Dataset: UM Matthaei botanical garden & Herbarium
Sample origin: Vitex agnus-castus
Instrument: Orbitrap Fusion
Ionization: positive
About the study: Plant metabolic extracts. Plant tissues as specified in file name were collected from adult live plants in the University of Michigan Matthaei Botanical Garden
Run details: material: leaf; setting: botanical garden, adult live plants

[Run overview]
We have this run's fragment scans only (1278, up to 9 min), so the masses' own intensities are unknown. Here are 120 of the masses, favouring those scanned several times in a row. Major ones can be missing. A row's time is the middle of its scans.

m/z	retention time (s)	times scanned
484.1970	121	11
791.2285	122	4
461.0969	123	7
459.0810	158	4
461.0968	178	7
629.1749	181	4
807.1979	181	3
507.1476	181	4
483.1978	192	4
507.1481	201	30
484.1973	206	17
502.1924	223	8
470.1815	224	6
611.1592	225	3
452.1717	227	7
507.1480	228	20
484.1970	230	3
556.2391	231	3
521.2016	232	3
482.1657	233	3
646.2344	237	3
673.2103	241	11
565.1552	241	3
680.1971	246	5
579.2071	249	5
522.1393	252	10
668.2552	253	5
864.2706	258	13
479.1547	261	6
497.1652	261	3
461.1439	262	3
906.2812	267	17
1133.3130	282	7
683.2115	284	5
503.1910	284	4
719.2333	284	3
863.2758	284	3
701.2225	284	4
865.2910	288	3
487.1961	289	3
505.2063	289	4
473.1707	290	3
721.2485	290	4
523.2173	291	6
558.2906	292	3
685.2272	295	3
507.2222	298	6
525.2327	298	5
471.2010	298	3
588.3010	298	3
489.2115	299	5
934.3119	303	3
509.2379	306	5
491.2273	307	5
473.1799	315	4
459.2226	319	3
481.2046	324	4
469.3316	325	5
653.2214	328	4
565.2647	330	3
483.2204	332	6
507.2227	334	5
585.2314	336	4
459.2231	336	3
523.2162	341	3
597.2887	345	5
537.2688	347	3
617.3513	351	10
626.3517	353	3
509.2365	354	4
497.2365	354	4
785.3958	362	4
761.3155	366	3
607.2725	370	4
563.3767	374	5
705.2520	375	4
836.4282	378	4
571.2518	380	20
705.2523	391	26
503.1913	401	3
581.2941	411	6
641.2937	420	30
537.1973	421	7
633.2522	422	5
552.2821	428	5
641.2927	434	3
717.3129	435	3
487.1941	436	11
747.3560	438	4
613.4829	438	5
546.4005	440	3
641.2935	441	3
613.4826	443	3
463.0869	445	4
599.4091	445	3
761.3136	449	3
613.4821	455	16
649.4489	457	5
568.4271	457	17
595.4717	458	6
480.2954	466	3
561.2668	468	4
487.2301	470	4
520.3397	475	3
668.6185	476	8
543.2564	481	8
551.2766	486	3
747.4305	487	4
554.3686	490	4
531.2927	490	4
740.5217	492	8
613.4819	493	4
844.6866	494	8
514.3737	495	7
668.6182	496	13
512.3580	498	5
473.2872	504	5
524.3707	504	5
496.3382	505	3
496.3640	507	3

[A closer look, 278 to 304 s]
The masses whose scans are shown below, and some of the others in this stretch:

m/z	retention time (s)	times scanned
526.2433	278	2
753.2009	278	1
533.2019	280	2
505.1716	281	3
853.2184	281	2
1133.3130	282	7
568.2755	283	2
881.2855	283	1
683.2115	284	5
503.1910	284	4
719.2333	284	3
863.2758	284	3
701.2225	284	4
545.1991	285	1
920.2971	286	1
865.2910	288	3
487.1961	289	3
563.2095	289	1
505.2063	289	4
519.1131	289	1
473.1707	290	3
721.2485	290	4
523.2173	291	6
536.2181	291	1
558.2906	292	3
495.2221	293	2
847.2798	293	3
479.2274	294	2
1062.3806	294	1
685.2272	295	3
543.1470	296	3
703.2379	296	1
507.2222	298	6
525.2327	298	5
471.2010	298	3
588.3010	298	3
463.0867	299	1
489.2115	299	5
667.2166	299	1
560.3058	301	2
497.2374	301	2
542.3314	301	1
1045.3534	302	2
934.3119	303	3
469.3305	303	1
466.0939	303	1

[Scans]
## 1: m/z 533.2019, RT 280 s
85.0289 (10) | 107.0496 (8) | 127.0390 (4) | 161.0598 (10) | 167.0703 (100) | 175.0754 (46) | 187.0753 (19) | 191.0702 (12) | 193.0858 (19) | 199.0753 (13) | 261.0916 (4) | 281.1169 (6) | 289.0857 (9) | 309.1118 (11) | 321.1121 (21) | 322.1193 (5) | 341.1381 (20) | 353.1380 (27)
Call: Tentatively COc1cc(C2Oc3c(OC)cc(C=CCO)cc3C2COC2OC(CO)C(O)C(O)C2O)cc(OC)c1O or a related isomer (C27H34O12, [M+H-H2O]+). Likely class: 2-arylbenzofuran flavonoids.
Peak formulas, by exact mass:
  353.1380 = C21H21O5+ loss of C6H12O6
  341.1381 = C20H21O5+ loss of C7H12O6
  321.1121 = C20H17O4+
  309.1118 = C19H17O4+
  289.0857 = C19H13O3+
  281.1169 = C18H17O3+
  261.0916 = C18H13O2+
  199.0753 = C13H11O2+
  193.0858 = C11H13O3+
  191.0702 = C11H11O3+
  187.0753 = C12H11O2+
  175.0754 = C11H11O2+
  167.0703 = C9H11O3+
  161.0598 = C10H9O2+
  127.0390 = C6H7O3+
  107.0496 = C7H7O+
  85.0289 = C4H5O2+

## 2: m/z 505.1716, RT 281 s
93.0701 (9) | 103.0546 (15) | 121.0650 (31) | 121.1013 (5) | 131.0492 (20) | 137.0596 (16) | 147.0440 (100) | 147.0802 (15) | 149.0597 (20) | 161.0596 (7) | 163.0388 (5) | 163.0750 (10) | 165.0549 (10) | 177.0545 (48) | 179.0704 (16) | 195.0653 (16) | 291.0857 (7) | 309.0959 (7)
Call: Ion C25H29O11+, likely [M+H]+ of C25H28O11; structure open.
Peak formulas, by exact mass:
  309.0959 = C15H17O7+ loss of C10H12O4
  291.0857 = C15H15O6+
  195.0653 = C10H11O4+
  179.0704 = C10H11O3+
  177.0545 = C10H9O3+
  165.0549 = C9H9O3+
  163.0750 = C10H11O2+
  163.0388 = C9H7O3+
  161.0596 = C10H9O2+
  149.0597 = C9H9O2+
  147.0802 = C10H11O+
  147.0440 = C9H7O2+
  137.0596 = C8H9O2+
  131.0492 = C9H7O+
  121.1013 = C9H13+
  121.0650 = C8H9O+
  103.0546 = C8H7+
  93.0701 = C7H9+

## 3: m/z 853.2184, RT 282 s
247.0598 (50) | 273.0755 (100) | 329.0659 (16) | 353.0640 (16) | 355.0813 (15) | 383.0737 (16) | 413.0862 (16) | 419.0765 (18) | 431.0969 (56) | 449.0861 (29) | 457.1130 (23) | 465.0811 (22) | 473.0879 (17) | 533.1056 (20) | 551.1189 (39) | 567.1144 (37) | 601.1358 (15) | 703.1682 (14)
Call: Ion C41H41O20+, likely [M+H]+ of C41H40O20; structure open.
Peak formulas, by exact mass:
  703.1682 = C36H31O15+ loss of C5H10O5
  601.1358 = C32H25O12+
  567.1144 = C28H23O13+
  551.1189 = C28H23O12+
  533.1056 = C28H21O11+
  473.0879 = C26H17O9+
  465.0811 = C24H17O10+
  457.1130 = C23H21O10+
  449.0861 = C24H17O9+
  431.0969 = C21H19O10+
  419.0765 = C23H15O8+
  413.0862 = C21H17O9+
  355.0813 = C19H15O7+
  329.0659 = C17H13O7+
  273.0755 = C15H13O5+
  247.0598 = C13H11O5+

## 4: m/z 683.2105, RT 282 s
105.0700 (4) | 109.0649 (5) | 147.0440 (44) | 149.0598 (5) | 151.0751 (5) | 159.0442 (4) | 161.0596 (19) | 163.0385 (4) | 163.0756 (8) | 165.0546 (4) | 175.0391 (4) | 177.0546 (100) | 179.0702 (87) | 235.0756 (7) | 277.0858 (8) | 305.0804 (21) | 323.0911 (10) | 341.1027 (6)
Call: Low-mass fragments fit 109.0649 C7H9O+. Candidate ion formulas, none certain: C38H35O12+, score 0.14. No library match.

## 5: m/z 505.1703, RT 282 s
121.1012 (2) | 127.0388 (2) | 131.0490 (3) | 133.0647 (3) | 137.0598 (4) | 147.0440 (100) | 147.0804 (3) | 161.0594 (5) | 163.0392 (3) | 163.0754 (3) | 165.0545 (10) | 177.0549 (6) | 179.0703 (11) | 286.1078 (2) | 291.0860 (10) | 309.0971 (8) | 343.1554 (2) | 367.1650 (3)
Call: Ion C25H29O11+, likely [M+H]+ of C25H28O11; structure open.
Peak formulas, by exact mass:
  309.0971 = C15H17O7+ loss of C10H12O4
  291.0860 = C15H15O6+
  179.0703 = C10H11O3+
  177.0549 = C10H9O3+
  165.0545 = C9H9O3+
  161.0594 = C10H9O2+
  147.0440 = C9H7O2+
  137.0598 = C8H9O2+

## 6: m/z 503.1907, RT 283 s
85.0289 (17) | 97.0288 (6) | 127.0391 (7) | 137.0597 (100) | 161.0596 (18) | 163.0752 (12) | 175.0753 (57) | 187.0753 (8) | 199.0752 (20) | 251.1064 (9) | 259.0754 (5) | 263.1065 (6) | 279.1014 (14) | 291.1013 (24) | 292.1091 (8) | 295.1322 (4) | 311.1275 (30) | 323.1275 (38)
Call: The ion is C26H31O10+.
Peak formulas, by exact mass:
  323.1275 = C20H19O4+ loss of C6H12O6
  311.1275 = C19H19O4+ loss of C7H12O6
  295.1322 = C19H19O3+
  291.1013 = C19H15O3+
  279.1014 = C18H15O3+
  263.1065 = C18H15O2+
  259.0754 = C18H11O2+
  251.1064 = C17H15O2+
  199.0752 = C13H11O2+
  187.0753 = C12H11O2+
  175.0753 = C11H11O2+
  163.0752 = C10H11O2+
  161.0596 = C10H9O2+
  137.0597 = C8H9O2+
  127.0391 = C6H7O3+
  97.0288 = C5H5O2+
  85.0289 = C4H5O2+

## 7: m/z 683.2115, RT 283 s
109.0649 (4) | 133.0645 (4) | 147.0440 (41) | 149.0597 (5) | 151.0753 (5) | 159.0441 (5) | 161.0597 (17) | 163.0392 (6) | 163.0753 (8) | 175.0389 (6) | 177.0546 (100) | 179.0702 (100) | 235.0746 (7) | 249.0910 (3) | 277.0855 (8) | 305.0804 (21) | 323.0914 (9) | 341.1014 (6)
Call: Candidate ion formulas, none certain: C38H35O12+, score 0.74. Top candidate: [M+H]+ of C38H34O12. If C38H35O12+: peaks explained: 341.1014 C19H17O6+, 323.0914 C19H15O5+, 305.0804 C19H13O4+, 277.0855 C18H13O3+, 235.0746 C16H11O2+, 179.0702 C10H11O3+, 177.0546 C10H9O3+, 175.0389 C10H7O3+, 163.0753 C10H11O2+, 163.0392 C9H7O3+, 161.0597 C10H9O2+, 159.0441 C10H7O2+, 151.0753 C9H11O2+, 149.0597 C9H9O2+, 147.0440 C9H7O2+. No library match.

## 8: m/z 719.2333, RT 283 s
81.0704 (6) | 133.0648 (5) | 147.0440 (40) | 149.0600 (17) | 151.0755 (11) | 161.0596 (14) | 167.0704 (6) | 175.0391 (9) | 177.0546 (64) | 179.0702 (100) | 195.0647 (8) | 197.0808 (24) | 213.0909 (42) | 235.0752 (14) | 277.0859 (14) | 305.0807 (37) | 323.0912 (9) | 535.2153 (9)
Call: Candidate ion formulas, none certain: C38H39O14+, score 0.56; C26H43N2O21+, score 0.17. Top candidate: [M+H]+ of C38H38O14. If C38H39O14+: fragment formulas: 323.0912 C19H15O5+, 305.0807 C19H13O4+, 277.0859 C18H13O3+, 235.0752 C16H11O2+, 213.0909 C14H13O2+, 197.0808 C10H13O4+, 195.0647 C10H11O4+, 179.0702 C10H11O3+, 177.0546 C10H9O3+, 175.0391 C10H7O3+, 167.0704 C9H11O3+, 161.0596 C10H9O2+, 151.0755 C9H11O2+, 149.0600 C9H9O2+, 147.0440 C9H7O2+, 133.0648 C9H9O+, 81.0704 C6H9+. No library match.

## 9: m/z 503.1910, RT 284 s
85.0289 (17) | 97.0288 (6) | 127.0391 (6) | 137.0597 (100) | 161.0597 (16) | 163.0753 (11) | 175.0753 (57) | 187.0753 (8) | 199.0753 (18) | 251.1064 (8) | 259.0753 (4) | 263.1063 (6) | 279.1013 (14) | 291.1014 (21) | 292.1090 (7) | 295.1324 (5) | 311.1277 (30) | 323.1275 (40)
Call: The ion is C26H31O10+.
Peak formulas, by exact mass:
  323.1275 = C20H19O4+ loss of C6H12O6
  311.1277 = C19H19O4+ loss of C7H12O6
  295.1324 = C19H19O3+
  291.1014 = C19H15O3+
  279.1013 = C18H15O3+
  263.1063 = C18H15O2+
  251.1064 = C17H15O2+
  199.0753 = C13H11O2+
  187.0753 = C12H11O2+
  175.0753 = C11H11O2+
  163.0753 = C10H11O2+
  161.0597 = C10H9O2+
  137.0597 = C8H9O2+
  127.0391 = C6H7O3+
  97.0288 = C5H5O2+
  85.0289 = C4H5O2+

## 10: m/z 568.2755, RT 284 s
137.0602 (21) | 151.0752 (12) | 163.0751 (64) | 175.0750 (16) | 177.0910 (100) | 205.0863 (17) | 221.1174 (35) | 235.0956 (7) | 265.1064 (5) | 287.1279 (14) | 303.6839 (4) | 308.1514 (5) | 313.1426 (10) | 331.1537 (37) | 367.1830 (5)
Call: Best ion formula, uncertain: C28H42NO11+.
Peak formulas, by exact mass:
  331.1537 = C19H23O5+
  313.1426 = C19H21O4+
  287.1279 = C17H19O4+
  265.1064 = C14H17O5+
  235.0956 = C13H15O4+
  221.1174 = C13H17O3+
  205.0863 = C12H13O3+
  177.0910 = C11H13O2+
  175.0750 = C11H11O2+
  163.0751 = C10H11O2+
  151.0752 = C9H11O2+
  137.0602 = C8H9O2+

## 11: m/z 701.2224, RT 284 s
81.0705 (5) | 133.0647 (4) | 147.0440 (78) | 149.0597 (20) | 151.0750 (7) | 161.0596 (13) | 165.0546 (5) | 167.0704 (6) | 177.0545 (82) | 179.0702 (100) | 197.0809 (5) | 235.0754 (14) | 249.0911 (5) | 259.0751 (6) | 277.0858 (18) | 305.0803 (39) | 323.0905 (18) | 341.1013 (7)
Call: Best ion formula, uncertain: C29H42NaO18+. A better scan would help confirm this.
Peak formulas, by exact mass:
  277.0858 = C18H13O3+
  259.0751 = C18H11O2+
  249.0911 = C17H13O2+
  235.0754 = C16H11O2+
  197.0809 = C10H13O4+
  179.0702 = C10H11O3+
  177.0545 = C10H9O3+
  167.0704 = C9H11O3+
  165.0546 = C9H9O3+
  161.0596 = C10H9O2+
  151.0750 = C9H11O2+
  149.0597 = C9H9O2+
  147.0440 = C9H7O2+
  133.0647 = C9H9O+
  81.0705 = C6H9+

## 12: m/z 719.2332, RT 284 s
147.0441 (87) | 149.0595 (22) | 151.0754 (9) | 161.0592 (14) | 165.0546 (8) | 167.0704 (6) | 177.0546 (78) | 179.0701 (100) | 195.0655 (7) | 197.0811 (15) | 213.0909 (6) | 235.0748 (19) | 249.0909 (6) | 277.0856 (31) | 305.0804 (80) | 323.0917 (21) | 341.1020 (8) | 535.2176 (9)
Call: Candidate ion formulas, none certain: C38H39O14+, score 0.56; C26H43N2O21+, score 0.18. Top candidate: [M+H]+ of C38H38O14. If C38H39O14+: assigned ions: 341.1020 C19H17O6+, 323.0917 C19H15O5+, 305.0804 C19H13O4+, 277.0856 C18H13O3+, 249.0909 C17H13O2+, 235.0748 C16H11O2+, 213.0909 C14H13O2+, 197.0811 C10H13O4+, 195.0655 C10H11O4+, 179.0701 C10H11O3+, 177.0546 C10H9O3+, 167.0704 C9H11O3+, 165.0546 C9H9O3+, 161.0592 C10H9O2+, 151.0754 C9H11O2+, 149.0595 C9H9O2+, 147.0441 C9H7O2+. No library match.

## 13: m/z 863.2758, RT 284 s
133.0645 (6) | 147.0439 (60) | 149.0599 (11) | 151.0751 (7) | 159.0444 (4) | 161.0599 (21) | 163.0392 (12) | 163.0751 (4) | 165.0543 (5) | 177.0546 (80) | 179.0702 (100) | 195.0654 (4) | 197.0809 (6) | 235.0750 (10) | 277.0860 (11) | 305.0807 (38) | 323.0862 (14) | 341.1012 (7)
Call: Best ion formula, uncertain: C42H48NaO18+. This ion alone may not settle the call.
Peak formulas, by exact mass:
  305.0807 = C19H13O4+
  277.0860 = C18H13O3+
  235.0750 = C16H11O2+
  197.0809 = C10H13O4+
  179.0702 = C10H11O3+
  177.0546 = C10H9O3+
  165.0543 = C9H9O3+
  163.0392 = C9H7O3+
  161.0599 = C10H9O2+
  159.0444 = C10H7O2+
  151.0751 = C9H11O2+
  149.0599 = C9H9O2+
  147.0439 = C9H7O2+
  133.0645 = C9H9O+

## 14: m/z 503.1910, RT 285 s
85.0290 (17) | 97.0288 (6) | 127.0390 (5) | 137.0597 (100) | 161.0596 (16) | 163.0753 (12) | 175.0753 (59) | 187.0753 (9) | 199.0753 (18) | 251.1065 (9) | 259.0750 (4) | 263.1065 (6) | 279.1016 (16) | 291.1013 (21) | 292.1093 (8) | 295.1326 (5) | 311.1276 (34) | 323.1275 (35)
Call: The ion is C26H31O10+.
Peak formulas, by exact mass:
  323.1275 = C20H19O4+ loss of C6H12O6
  311.1276 = C19H19O4+ loss of C7H12O6
  295.1326 = C19H19O3+
  291.1013 = C19H15O3+
  279.1016 = C18H15O3+
  263.1065 = C18H15O2+
  259.0750 = C18H11O2+
  251.1065 = C17H15O2+
  199.0753 = C13H11O2+
  187.0753 = C12H11O2+
  175.0753 = C11H11O2+
  163.0753 = C10H11O2+
  161.0596 = C10H9O2+
  137.0597 = C8H9O2+
  127.0390 = C6H7O3+
  97.0288 = C5H5O2+
  85.0290 = C4H5O2+

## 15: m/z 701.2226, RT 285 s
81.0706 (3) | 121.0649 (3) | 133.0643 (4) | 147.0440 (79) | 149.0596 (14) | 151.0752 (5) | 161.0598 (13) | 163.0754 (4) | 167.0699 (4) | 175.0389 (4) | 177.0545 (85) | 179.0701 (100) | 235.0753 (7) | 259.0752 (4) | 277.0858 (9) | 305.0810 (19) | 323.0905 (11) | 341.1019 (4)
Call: Best ion formula, uncertain: C29H42NaO18+. A better scan would help confirm this.
Peak formulas, by exact mass:
  341.1019 = C19H17O6+
  305.0810 = C19H13O4+
  277.0858 = C18H13O3+
  259.0752 = C18H11O2+
  235.0753 = C16H11O2+
  179.0701 = C10H11O3+
  177.0545 = C10H9O3+
  163.0754 = C10H11O2+
  161.0598 = C10H9O2+
  151.0752 = C9H11O2+
  149.0596 = C9H9O2+
  147.0440 = C9H7O2+
  133.0643 = C9H9O+

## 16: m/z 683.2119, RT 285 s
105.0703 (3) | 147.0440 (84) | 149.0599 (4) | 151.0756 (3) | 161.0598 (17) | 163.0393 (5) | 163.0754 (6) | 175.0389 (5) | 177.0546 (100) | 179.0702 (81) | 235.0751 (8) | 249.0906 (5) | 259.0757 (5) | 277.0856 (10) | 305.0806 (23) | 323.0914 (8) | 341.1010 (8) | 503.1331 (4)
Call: Candidate ion formulas, none certain: C38H35O12+, score 0.53. Top candidate: [M+H]+ of C38H34O12. If C38H35O12+: peaks explained: 341.1010 C19H17O6+, 323.0914 C19H15O5+, 305.0806 C19H13O4+, 277.0856 C18H13O3+, 259.0757 C18H11O2+, 249.0906 C17H13O2+, 235.0751 C16H11O2+, 179.0702 C10H11O3+, 177.0546 C10H9O3+, 175.0389 C10H7O3+, 163.0754 C10H11O2+, 163.0393 C9H7O3+, 161.0598 C10H9O2+, 147.0440 C9H7O2+. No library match.

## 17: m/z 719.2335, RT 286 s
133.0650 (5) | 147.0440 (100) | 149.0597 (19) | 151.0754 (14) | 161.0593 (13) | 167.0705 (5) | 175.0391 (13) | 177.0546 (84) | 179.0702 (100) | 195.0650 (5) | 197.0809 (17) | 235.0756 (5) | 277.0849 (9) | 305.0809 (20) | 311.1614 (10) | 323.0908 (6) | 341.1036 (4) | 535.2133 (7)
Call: Candidate ion formulas, none certain: C38H39O14+, score 0.59; C26H43N2O21+, score 0.17. Top candidate: [M+H]+ of C38H38O14. If C38H39O14+: fragments: 535.2133 C34H31O6+, 341.1036 C19H17O6+, 323.0908 C19H15O5+, 305.0809 C19H13O4+, 277.0849 C18H13O3+, 235.0756 C16H11O2+, 197.0809 C10H13O4+, 195.0650 C10H11O4+, 179.0702 C10H11O3+, 177.0546 C10H9O3+, 175.0391 C10H7O3+, 167.0705 C9H11O3+, 161.0593 C10H9O2+, 151.0754 C9H11O2+, 149.0597 C9H9O2+, 147.0440 C9H7O2+, 133.0650 C9H9O+. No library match.

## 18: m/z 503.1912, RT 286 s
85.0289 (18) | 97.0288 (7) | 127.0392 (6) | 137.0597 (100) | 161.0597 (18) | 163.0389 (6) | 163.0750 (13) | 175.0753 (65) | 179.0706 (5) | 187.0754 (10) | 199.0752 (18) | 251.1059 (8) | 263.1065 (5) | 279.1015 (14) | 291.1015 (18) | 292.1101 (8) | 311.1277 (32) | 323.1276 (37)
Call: The ion is C26H31O10+.
Peak formulas, by exact mass:
  323.1276 = C20H19O4+ loss of C6H12O6
  311.1277 = C19H19O4+ loss of C7H12O6
  291.1015 = C19H15O3+
  279.1015 = C18H15O3+
  263.1065 = C18H15O2+
  251.1059 = C17H15O2+
  199.0752 = C13H11O2+
  187.0754 = C12H11O2+
  179.0706 = C10H11O3+
  175.0753 = C11H11O2+
  163.0750 = C10H11O2+
  163.0389 = C9H7O3+
  161.0597 = C10H9O2+
  137.0597 = C8H9O2+
  127.0392 = C6H7O3+
  97.0288 = C5H5O2+
  85.0289 = C4H5O2+

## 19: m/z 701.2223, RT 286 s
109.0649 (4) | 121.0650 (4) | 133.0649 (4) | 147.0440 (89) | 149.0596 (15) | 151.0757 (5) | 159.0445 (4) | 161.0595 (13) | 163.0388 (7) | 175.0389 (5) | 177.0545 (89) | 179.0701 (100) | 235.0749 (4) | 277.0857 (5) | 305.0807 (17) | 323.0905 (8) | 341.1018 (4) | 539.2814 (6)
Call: Best ion formula, uncertain: C29H42NaO18+. A better scan would help confirm this.
Peak formulas, by exact mass:
  305.0807 = C19H13O4+
  277.0857 = C18H13O3+
  179.0701 = C10H11O3+
  177.0545 = C10H9O3+
  175.0389 = C10H7O3+
  163.0388 = C9H7O3+
  161.0595 = C10H9O2+
  151.0757 = C9H11O2+
  149.0596 = C9H9O2+
  147.0440 = C9H7O2+
  121.0650 = C8H9O+

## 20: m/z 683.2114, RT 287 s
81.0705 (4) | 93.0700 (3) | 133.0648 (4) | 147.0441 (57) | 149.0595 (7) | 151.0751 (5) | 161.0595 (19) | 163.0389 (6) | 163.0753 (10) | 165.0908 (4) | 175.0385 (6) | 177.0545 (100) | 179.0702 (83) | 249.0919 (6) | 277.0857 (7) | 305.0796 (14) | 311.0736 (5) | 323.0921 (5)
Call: Candidate ion formulas, none certain: C38H35O12+, score 0.55. Top candidate: [M+H]+ of C38H34O12. If C38H35O12+: fragment formulas: 323.0921 C19H15O5+, 305.0796 C19H13O4+, 277.0857 C18H13O3+, 249.0919 C17H13O2+, 179.0702 C10H11O3+, 177.0545 C10H9O3+, 175.0385 C10H7O3+, 163.0753 C10H11O2+, 163.0389 C9H7O3+, 161.0595 C10H9O2+, 151.0751 C9H11O2+, 149.0595 C9H9O2+, 147.0441 C9H7O2+, 133.0648 C9H9O+, 81.0705 C6H9+. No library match.

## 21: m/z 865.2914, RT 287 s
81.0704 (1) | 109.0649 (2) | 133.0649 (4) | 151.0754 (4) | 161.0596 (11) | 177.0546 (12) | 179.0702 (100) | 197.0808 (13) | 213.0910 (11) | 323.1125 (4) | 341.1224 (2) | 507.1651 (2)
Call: Best ion formula, uncertain: C44H49O18+.
Peak formulas, by exact mass:
  213.0910 = C14H13O2+
  197.0808 = C10H13O4+
  179.0702 = C10H11O3+
  177.0546 = C10H9O3+
  161.0596 = C10H9O2+
  151.0754 = C9H11O2+

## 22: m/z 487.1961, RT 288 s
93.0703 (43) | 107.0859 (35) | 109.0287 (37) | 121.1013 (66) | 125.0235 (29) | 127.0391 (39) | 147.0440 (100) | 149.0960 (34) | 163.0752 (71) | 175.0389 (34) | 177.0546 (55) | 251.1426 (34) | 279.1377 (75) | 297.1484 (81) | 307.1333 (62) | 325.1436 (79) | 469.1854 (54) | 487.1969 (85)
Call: The ion is C26H31O9+.
Peak formulas, by exact mass:
  487.1969 = C26H31O9+ (precursor)
  469.1854 = C26H29O8+ loss of H2O
  325.1436 = C20H21O4+ loss of C6H10O5
  307.1333 = C20H19O3+ loss of C6H12O6
  297.1484 = C19H21O3+ loss of C7H10O6
  279.1377 = C19H19O2+
  251.1426 = C18H19O+
  177.0546 = C10H9O3+
  175.0389 = C10H7O3+
  163.0752 = C10H11O2+
  149.0960 = C10H13O+
  147.0440 = C9H7O2+
  127.0391 = C6H7O3+
  125.0235 = C6H5O3+
  121.1013 = C9H13+
  109.0287 = C6H5O2+
  107.0859 = C8H11+
  93.0703 = C7H9+

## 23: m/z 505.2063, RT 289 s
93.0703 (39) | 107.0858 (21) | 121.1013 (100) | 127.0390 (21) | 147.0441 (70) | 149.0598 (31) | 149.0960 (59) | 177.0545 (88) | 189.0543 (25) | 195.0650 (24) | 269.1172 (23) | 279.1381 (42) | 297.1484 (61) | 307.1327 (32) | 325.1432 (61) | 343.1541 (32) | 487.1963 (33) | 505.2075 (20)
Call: The ion is C26H33O10+.
Peak formulas, by exact mass:
  505.2075 = C26H33O10+ (precursor)
  487.1963 = C26H31O9+ loss of H2O
  343.1541 = C20H23O5+ loss of C6H10O5
  325.1432 = C20H21O4+ loss of C6H12O6
  307.1327 = C20H19O3+ loss of C6H14O7
  297.1484 = C19H21O3+
  279.1381 = C19H19O2+
  269.1172 = C17H17O3+
  195.0650 = C10H11O4+
  189.0543 = C11H9O3+
  177.0545 = C10H9O3+
  149.0960 = C10H13O+
  149.0598 = C9H9O2+
  147.0441 = C9H7O2+
  127.0390 = C6H7O3+
  121.1013 = C9H13+
  107.0858 = C8H11+
  93.0703 = C7H9+

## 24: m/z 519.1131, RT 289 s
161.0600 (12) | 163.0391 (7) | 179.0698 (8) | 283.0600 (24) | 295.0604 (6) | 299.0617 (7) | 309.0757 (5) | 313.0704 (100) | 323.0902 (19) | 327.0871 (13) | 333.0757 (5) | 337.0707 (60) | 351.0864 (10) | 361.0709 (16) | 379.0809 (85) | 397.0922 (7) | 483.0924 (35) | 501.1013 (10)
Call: Ion C24H23O13+, likely [M+H]+ of C24H22O13; structure open. Likely class: Flavonoids.
Peak formulas, by exact mass:
  501.1013 = C24H21O12+ loss of H2O
  483.0924 = C24H19O11+ loss of 2 H2O
  397.0922 = C21H17O8+ loss of C3H6O5
  379.0809 = C21H15O7+ loss of C3H8O6
  361.0709 = C21H13O6+
  351.0864 = C20H15O6+ loss of C4H8O7
  337.0707 = C19H13O6+ loss of C5H10O7
  333.0757 = C20H13O5+ loss of C4H10O8
  327.0871 = C18H15O6+ loss of C6H8O7
  323.0902 = C19H15O5+ loss of C5H8O8
  313.0704 = C17H13O6+
  309.0757 = C18H13O5+
  299.0617 = C9H15O11+
  295.0604 = C17H11O5+
  283.0600 = C16H11O5+
  179.0698 = C10H11O3+
  163.0391 = C9H7O3+
  161.0600 = C10H9O2+
Ranked candidates for C24H22O13 [M+H]+:
  O=C(O)CC(=O)OCC1OC(c2c(O)cc(O)c3c(=O)cc(-c4ccc(O)cc4)oc23)C(O)C(O)C1O: 0.11
  O=C(O)CC(=O)OCC1OC(c2c(O)cc3oc(-c4ccc(O)cc4)cc(=O)c3c2O)C(O)C(O)C1O (in silico): 0.09
  none of these: 0.80

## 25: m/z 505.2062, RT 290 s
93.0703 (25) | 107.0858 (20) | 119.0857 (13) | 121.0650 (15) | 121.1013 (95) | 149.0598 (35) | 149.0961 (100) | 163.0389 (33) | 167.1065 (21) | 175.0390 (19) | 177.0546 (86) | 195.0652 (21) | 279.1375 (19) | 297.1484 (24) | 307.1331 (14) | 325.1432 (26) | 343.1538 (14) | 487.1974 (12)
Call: The ion is C26H33O10+.
Peak formulas, by exact mass:
  487.1974 = C26H31O9+ loss of H2O
  343.1538 = C20H23O5+ loss of C6H10O5
  325.1432 = C20H21O4+ loss of C6H12O6
  307.1331 = C20H19O3+ loss of C6H14O7
  297.1484 = C19H21O3+
  279.1375 = C19H19O2+
  195.0652 = C10H11O4+
  177.0546 = C10H9O3+
  175.0390 = C10H7O3+
  167.1065 = C10H15O2+
  163.0389 = C9H7O3+
  149.0961 = C10H13O+
  149.0598 = C9H9O2+
  121.1013 = C9H13+
  121.0650 = C8H9O+
  119.0857 = C9H11+
  107.0858 = C8H11+
  93.0703 = C7H9+

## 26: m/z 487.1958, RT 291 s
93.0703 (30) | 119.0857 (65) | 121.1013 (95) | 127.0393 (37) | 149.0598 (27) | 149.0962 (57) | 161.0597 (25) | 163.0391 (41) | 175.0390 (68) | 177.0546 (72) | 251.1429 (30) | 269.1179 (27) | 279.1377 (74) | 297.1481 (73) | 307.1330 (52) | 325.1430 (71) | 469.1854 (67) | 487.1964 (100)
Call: The ion is C26H31O9+.
Peak formulas, by exact mass:
  487.1964 = C26H31O9+ (precursor)
  469.1854 = C26H29O8+ loss of H2O
  325.1430 = C20H21O4+ loss of C6H10O5
  307.1330 = C20H19O3+ loss of C6H12O6
  297.1481 = C19H21O3+ loss of C7H10O6
  279.1377 = C19H19O2+
  269.1179 = C17H17O3+
  251.1429 = C18H19O+
  177.0546 = C10H9O3+
  175.0390 = C10H7O3+
  163.0391 = C9H7O3+
  161.0597 = C10H9O2+
  149.0962 = C10H13O+
  149.0598 = C9H9O2+
  127.0393 = C6H7O3+
  121.1013 = C9H13+
  119.0857 = C9H11+
  93.0703 = C7H9+

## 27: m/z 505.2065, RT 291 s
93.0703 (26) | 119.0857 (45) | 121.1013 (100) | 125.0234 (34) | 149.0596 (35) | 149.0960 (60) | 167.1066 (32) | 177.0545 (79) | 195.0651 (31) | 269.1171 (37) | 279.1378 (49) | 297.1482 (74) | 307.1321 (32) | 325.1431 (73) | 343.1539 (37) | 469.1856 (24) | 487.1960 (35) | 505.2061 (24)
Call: The ion is C26H33O10+.
Peak formulas, by exact mass:
  505.2061 = C26H33O10+ (precursor)
  487.1960 = C26H31O9+ loss of H2O
  469.1856 = C26H29O8+ loss of 2 H2O
  343.1539 = C20H23O5+ loss of C6H10O5
  325.1431 = C20H21O4+ loss of C6H12O6
  307.1321 = C20H19O3+ loss of C6H14O7
  297.1482 = C19H21O3+
  279.1378 = C19H19O2+
  269.1171 = C17H17O3+
  195.0651 = C10H11O4+
  177.0545 = C10H9O3+
  167.1066 = C10H15O2+
  149.0960 = C10H13O+
  149.0596 = C9H9O2+
  125.0234 = C6H5O3+
  121.1013 = C9H13+
  119.0857 = C9H11+
  93.0703 = C7H9+

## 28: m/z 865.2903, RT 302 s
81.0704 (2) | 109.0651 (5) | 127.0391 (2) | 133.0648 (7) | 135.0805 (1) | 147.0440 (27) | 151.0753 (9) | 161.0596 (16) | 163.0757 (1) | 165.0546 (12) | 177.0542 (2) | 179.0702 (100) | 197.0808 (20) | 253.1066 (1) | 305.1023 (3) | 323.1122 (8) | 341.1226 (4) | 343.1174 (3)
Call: Best ion formula, uncertain: C44H49O18+.
Peak formulas, by exact mass:
  323.1122 = C16H19O7+
  197.0808 = C10H13O4+
  179.0702 = C10H11O3+
  165.0546 = C9H9O3+
  161.0596 = C10H9O2+
  151.0753 = C9H11O2+
  147.0440 = C9H7O2+
  133.0648 = C9H9O+
  109.0651 = C7H9O+

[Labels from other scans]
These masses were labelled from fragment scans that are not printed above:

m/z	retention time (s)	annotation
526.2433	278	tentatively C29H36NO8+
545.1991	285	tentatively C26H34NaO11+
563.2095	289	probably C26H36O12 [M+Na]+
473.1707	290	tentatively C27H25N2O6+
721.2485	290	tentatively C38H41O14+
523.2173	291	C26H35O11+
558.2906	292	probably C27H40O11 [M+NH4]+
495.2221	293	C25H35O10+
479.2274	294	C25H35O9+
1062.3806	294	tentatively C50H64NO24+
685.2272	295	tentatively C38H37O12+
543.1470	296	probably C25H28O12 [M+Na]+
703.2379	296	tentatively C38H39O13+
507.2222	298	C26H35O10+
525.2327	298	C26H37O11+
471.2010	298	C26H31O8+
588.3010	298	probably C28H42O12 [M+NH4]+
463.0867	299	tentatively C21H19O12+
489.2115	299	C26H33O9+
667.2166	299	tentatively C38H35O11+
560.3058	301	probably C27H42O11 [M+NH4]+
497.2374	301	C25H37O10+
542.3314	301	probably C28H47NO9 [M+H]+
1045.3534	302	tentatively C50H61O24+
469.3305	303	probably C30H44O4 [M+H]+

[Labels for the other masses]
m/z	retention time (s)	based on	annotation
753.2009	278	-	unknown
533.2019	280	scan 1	tentatively COc1cc(C2Oc3c(OC)cc(C=CCO)cc3C2COC2OC(CO)C(O)C(O)C2O)cc(OC)c1O or an isomer, C27H34O12 [M+H-H2O]+
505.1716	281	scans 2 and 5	probably C25H28O11 [M+H]+
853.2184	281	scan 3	probably C41H40O20 [M+H]+
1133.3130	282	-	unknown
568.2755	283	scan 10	tentatively C28H42NO11+
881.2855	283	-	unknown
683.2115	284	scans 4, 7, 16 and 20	unknown
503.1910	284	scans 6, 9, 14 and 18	C26H31O10+
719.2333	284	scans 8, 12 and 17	unknown
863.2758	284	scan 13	tentatively C42H48NaO18+
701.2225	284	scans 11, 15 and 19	tentatively C29H42NaO18+
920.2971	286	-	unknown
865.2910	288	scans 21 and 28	tentatively C44H49O18+
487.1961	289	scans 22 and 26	C26H31O9+
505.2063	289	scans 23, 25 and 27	C26H33O10+
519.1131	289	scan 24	probably C24H22O13 [M+H]+
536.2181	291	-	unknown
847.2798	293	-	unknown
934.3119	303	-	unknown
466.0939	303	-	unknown